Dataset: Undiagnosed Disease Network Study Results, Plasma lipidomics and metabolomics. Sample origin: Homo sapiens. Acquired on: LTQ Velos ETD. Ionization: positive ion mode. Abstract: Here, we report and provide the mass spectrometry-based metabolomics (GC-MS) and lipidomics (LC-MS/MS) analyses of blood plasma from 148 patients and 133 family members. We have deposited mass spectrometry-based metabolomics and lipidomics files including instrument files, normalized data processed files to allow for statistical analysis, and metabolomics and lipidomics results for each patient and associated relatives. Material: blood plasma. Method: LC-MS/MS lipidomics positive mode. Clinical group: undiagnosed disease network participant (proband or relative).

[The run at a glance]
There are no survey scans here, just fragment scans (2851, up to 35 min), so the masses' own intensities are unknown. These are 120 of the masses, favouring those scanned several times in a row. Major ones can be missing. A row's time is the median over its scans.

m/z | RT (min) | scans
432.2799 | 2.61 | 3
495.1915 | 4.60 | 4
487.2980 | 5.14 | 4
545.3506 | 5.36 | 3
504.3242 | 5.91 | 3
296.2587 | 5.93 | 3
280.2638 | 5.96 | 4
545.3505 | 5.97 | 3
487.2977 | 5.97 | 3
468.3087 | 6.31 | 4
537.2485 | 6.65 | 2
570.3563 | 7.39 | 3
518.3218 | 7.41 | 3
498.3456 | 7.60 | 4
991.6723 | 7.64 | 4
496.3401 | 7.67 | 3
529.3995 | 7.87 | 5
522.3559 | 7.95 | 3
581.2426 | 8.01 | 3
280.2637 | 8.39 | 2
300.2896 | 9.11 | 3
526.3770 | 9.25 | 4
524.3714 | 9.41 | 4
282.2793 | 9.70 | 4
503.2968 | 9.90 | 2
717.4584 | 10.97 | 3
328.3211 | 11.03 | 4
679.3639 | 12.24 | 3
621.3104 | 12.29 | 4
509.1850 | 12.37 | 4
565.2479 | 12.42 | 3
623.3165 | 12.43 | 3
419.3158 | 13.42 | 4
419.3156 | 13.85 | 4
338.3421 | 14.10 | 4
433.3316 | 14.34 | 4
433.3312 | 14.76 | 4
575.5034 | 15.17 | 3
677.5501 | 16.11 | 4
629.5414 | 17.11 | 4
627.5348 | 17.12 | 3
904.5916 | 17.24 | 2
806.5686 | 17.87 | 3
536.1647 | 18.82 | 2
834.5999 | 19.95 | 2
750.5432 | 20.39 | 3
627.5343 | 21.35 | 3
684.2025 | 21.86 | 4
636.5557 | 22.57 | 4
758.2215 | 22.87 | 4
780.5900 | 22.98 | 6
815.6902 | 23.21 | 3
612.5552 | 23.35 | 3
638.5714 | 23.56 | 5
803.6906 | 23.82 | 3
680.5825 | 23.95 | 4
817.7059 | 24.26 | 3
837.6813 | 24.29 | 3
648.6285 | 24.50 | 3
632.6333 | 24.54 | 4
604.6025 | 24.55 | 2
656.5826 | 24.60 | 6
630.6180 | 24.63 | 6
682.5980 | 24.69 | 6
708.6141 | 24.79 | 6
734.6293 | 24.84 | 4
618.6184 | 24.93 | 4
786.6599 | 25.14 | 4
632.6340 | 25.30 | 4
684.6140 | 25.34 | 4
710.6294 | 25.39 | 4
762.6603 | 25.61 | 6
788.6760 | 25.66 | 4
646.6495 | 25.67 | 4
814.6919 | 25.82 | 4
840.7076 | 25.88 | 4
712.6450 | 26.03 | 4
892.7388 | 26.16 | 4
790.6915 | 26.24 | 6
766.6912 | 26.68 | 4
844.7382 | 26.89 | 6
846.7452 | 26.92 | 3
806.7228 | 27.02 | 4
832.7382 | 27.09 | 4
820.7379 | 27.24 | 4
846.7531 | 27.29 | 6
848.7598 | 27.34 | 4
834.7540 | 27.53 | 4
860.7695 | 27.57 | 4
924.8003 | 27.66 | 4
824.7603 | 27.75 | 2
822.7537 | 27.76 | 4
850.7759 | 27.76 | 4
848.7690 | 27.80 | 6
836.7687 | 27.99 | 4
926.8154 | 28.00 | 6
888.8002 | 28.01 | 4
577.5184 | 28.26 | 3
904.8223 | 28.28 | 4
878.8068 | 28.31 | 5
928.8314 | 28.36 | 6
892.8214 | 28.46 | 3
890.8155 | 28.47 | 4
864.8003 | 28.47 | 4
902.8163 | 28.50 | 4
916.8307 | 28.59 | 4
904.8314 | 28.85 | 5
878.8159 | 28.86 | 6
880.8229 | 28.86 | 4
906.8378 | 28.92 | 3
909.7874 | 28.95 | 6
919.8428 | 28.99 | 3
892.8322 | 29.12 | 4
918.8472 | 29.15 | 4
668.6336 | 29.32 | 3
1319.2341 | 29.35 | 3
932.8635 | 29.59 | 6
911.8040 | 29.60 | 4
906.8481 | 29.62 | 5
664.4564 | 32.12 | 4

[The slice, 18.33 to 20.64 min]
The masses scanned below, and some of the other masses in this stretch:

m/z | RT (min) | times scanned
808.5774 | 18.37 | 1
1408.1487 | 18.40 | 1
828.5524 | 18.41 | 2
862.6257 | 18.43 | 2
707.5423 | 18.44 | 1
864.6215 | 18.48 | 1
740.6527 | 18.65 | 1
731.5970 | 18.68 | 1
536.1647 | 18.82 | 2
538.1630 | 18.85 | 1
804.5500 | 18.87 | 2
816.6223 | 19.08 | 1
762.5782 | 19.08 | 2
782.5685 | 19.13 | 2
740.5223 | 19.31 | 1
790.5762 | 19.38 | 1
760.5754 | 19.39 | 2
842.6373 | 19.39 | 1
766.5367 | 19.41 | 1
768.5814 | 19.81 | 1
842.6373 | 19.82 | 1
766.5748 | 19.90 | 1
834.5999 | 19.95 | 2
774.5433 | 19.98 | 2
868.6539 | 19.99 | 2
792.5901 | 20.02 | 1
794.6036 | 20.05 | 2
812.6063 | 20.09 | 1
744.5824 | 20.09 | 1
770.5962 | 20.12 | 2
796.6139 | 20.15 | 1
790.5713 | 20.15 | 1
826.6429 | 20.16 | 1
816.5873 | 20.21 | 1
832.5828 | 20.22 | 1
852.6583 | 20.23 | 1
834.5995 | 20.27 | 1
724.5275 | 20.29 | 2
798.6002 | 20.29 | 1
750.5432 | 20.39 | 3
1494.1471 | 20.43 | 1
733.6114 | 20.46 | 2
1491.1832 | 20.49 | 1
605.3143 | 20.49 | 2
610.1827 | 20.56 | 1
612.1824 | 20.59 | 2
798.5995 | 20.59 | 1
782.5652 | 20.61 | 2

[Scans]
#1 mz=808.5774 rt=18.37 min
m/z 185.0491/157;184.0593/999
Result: Tentative composition C46H81NO8P+. What was isolated is the M+2 isotope of that ion.

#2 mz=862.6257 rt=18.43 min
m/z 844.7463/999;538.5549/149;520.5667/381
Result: Ion formula C46H88NO13+; adduct and structure open. A better scan would help confirm this. Much of the strong signal is not assigned to this ion.

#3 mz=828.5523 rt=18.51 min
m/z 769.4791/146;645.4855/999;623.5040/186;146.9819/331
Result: Likely formula C46H80NO8P ([M+Na]+, ion C46H80NNaO8P+). Class: Glycerophospholipids.
Peak formulas, by exact mass:
  146.9819 C2H5NaO4P+
  623.5040 C41H67O4+
  769.4791 C43H71NaO8P+ (C3H9N lost)

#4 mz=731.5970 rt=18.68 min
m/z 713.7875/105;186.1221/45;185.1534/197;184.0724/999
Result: Tentative composition C41H82N2O6P+. What was isolated is the M+2 isotope of that ion.

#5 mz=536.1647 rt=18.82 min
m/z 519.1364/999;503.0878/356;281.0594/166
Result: Likely siloxane background ion. A better scan would help confirm this.

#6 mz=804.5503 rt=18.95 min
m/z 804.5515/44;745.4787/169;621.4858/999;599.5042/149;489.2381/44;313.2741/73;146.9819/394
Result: Likely formula C44H80NO8P ([M+Na]+, ion C44H80NNaO8P+). Class: Glycerophospholipids.
Peak formulas, by exact mass:
  146.9819 C2H5NaO4P+
  313.2741 C19H37O3+
  489.2381 C25H39NaO6P+
  599.5042 C39H67O4+
  745.4787 C41H71NaO8P+ (C3H9N lost)
  804.5515 precursor

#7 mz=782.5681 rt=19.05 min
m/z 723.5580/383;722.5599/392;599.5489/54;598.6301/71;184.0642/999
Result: Probably PC 36:4, C44H80NO8P, as [M+H]+.
Peak formulas, by exact mass:
  598.6301 C42H80N+ (C2HO8P lost)
  723.5580 C42H78NO6P+•

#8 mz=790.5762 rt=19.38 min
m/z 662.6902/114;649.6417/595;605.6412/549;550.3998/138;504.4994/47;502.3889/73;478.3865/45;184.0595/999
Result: Tentative composition C46H81NO7P+. A better scan would help confirm this. Much of the strong signal is not assigned to this ion.

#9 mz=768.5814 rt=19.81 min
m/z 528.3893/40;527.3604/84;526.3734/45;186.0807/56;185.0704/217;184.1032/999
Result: Tentative composition C44H81NO7P+. What was isolated is the M+2 isotope of that ion.

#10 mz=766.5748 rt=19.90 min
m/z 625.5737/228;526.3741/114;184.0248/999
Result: Tentative composition C44H81NO7P+.

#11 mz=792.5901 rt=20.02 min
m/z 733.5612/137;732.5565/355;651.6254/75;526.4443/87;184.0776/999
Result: Tentative composition C46H83NO7P+. A better scan would help confirm this. Much of the strong signal is not assigned to this ion.

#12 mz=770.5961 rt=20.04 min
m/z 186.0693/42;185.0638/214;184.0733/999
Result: A weak lead: PC O-36:4, C44H82NO7P, [M+H]+. What was isolated is the M+2 isotope of that ion.

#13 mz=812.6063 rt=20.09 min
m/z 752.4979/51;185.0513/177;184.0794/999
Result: Tentative composition C46H85NO8P+. What was isolated is the M+2 isotope of that ion.

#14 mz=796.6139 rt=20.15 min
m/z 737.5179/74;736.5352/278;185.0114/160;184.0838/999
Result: Tentative composition C46H85NO7P+. What was isolated is the M+2 isotope of that ion.

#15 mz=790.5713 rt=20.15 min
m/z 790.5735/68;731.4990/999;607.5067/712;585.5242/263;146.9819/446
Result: Likely formula C44H82NO7P ([M+Na]+, ion C44H82NNaO7P+). Class: Glycerophospholipids.
Peak formulas, by exact mass:
  146.9819 C2H5NaO4P+
  731.4990 C41H73NaO7P+ (C3H9N lost)
  790.5735 precursor

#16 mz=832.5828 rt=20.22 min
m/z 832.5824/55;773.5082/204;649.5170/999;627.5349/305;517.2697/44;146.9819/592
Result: A weak lead: PC 38:4, C46H84NO8P, [M+Na]+.
Peak formulas, by exact mass:
  146.9819 C2H5NaO4P+
  517.2697 C27H43NaO6P+
  773.5082 C43H75NaO8P+ (C3H9N lost)
  832.5824 precursor

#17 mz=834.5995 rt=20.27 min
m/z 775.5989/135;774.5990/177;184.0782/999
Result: Tentative composition C48H85NO8P+. A better scan would help confirm this. Much of the strong signal is not assigned to this ion.

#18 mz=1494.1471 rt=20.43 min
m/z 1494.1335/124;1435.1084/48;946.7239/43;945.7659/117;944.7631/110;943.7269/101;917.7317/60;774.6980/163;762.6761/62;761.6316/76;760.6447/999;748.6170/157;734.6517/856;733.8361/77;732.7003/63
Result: Tentative composition C80H164N2NaO16P2+. This ion alone may not settle the call. Much of the strong signal is not assigned to this ion.

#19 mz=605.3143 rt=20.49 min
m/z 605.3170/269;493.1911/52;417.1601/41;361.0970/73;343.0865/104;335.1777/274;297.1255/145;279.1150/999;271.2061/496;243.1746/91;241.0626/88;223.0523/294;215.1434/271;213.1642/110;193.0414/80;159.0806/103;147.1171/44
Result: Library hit: Bis (2,4-di-tert-butylphenyl) pentaerythritol diphosphite; C33H50O6P2; [M+H]+; CC(C)(C)c1ccc(OP2OCC3(CO2)COP(Oc2ccc(C(C)(C)C)cc2C(C)(C)C)OC3)c(C(C)(C)C)c1.
Peak formulas, by exact mass:
  159.0806 C11H11O+
  213.1642 C16H21+
  215.1434 C15H19O+
  223.0523 C11H12O3P+
  243.1746 C17H23O+
  271.2061 C19H27O+
  279.1150 C15H20O3P+
  335.1777 C19H28O3P+
  605.3170 precursor

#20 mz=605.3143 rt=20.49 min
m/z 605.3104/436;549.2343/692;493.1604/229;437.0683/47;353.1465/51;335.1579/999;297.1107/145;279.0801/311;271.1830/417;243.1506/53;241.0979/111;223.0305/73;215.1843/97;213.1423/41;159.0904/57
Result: Ion formula C33H51O6P2+; adduct and structure open. A better scan would help confirm this.

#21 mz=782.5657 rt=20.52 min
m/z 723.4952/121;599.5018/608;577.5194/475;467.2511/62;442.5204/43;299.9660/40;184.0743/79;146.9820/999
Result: Lipid PC 34:1 (C42H82NO8P, [M+Na]+); chains and positions are not fixed.
Peak formulas, by exact mass:
  146.9820 C2H5NaO4P+
  723.4952 C39H73NaO8P+ (C3H9N lost)

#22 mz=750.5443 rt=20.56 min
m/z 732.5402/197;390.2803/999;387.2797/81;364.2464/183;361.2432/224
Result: Ion formula C43H77NO7P+; adduct and structure open. Class: Glycerophospholipids.
Peak formulas, by exact mass:
  390.2803 C27H36NO+

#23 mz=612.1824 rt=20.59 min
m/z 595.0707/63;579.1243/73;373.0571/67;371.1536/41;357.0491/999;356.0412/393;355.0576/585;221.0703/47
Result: Likely siloxane background ion. A better scan would help confirm this.

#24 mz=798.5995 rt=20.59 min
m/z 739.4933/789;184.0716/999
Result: Tentative composition C45H85NO8P+.

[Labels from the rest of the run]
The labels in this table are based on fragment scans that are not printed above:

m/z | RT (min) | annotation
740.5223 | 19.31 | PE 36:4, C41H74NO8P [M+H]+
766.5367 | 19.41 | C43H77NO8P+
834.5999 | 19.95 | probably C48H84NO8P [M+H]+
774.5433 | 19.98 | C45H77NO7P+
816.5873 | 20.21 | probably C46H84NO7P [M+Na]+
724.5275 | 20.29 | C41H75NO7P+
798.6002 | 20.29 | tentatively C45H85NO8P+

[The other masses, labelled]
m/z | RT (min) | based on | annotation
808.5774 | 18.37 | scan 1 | perhaps an isotope peak of C46H81NO8P+
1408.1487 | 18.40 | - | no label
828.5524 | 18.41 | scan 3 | probably C46H80NO8P [M+Na]+
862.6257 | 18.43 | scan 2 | probably C46H88NO13+ (the spectrum may be mixed)
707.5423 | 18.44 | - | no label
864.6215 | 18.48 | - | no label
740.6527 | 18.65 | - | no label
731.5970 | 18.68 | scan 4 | perhaps an isotope peak of C41H82N2O6P+
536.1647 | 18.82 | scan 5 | probably a siloxane background ion
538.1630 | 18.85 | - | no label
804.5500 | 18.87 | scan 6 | probably C44H80NO8P [M+Na]+
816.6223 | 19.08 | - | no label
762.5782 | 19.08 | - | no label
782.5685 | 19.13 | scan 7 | likely PC 36:4, C44H80NO8P [M+H]+
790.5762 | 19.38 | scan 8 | tentatively C46H81NO7P+ (the spectrum may be mixed)
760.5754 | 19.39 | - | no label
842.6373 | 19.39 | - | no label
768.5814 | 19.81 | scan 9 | perhaps an isotope peak of C44H81NO7P+
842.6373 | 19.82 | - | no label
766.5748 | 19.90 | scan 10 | tentatively C44H81NO7P+
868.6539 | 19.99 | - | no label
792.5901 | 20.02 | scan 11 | tentatively C46H83NO7P+ (the spectrum may be mixed)
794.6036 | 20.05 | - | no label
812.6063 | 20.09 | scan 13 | perhaps an isotope peak of C46H85NO8P+
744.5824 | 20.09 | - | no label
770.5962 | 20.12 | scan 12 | perhaps an isotope peak of C44H83NO7P+
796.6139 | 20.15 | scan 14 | perhaps an isotope peak of C46H85NO7P+
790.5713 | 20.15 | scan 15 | probably C44H82NO7P [M+Na]+
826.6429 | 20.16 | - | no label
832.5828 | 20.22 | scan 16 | tentatively PC 38:4, C46H84NO8P [M+Na]+
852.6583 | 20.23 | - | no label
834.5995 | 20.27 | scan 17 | tentatively C48H85NO8P+ (the spectrum may be mixed)
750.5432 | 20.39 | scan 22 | C43H77NO7P+
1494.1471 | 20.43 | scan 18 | tentatively C80H164N2NaO16P2+ (the spectrum may be mixed)
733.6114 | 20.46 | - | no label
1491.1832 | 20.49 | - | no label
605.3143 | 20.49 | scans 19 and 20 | putatively Bis (2,4-di-tert-butylphenyl) pentaerythritol diphosphite, C33H50O6P2 [M+H]+, usually a lab contaminant
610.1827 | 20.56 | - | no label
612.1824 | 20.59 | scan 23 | probably a siloxane background ion
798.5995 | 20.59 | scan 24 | tentatively C45H85NO8P+
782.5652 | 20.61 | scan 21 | PC 34:1, C42H82NO8P [M+Na]+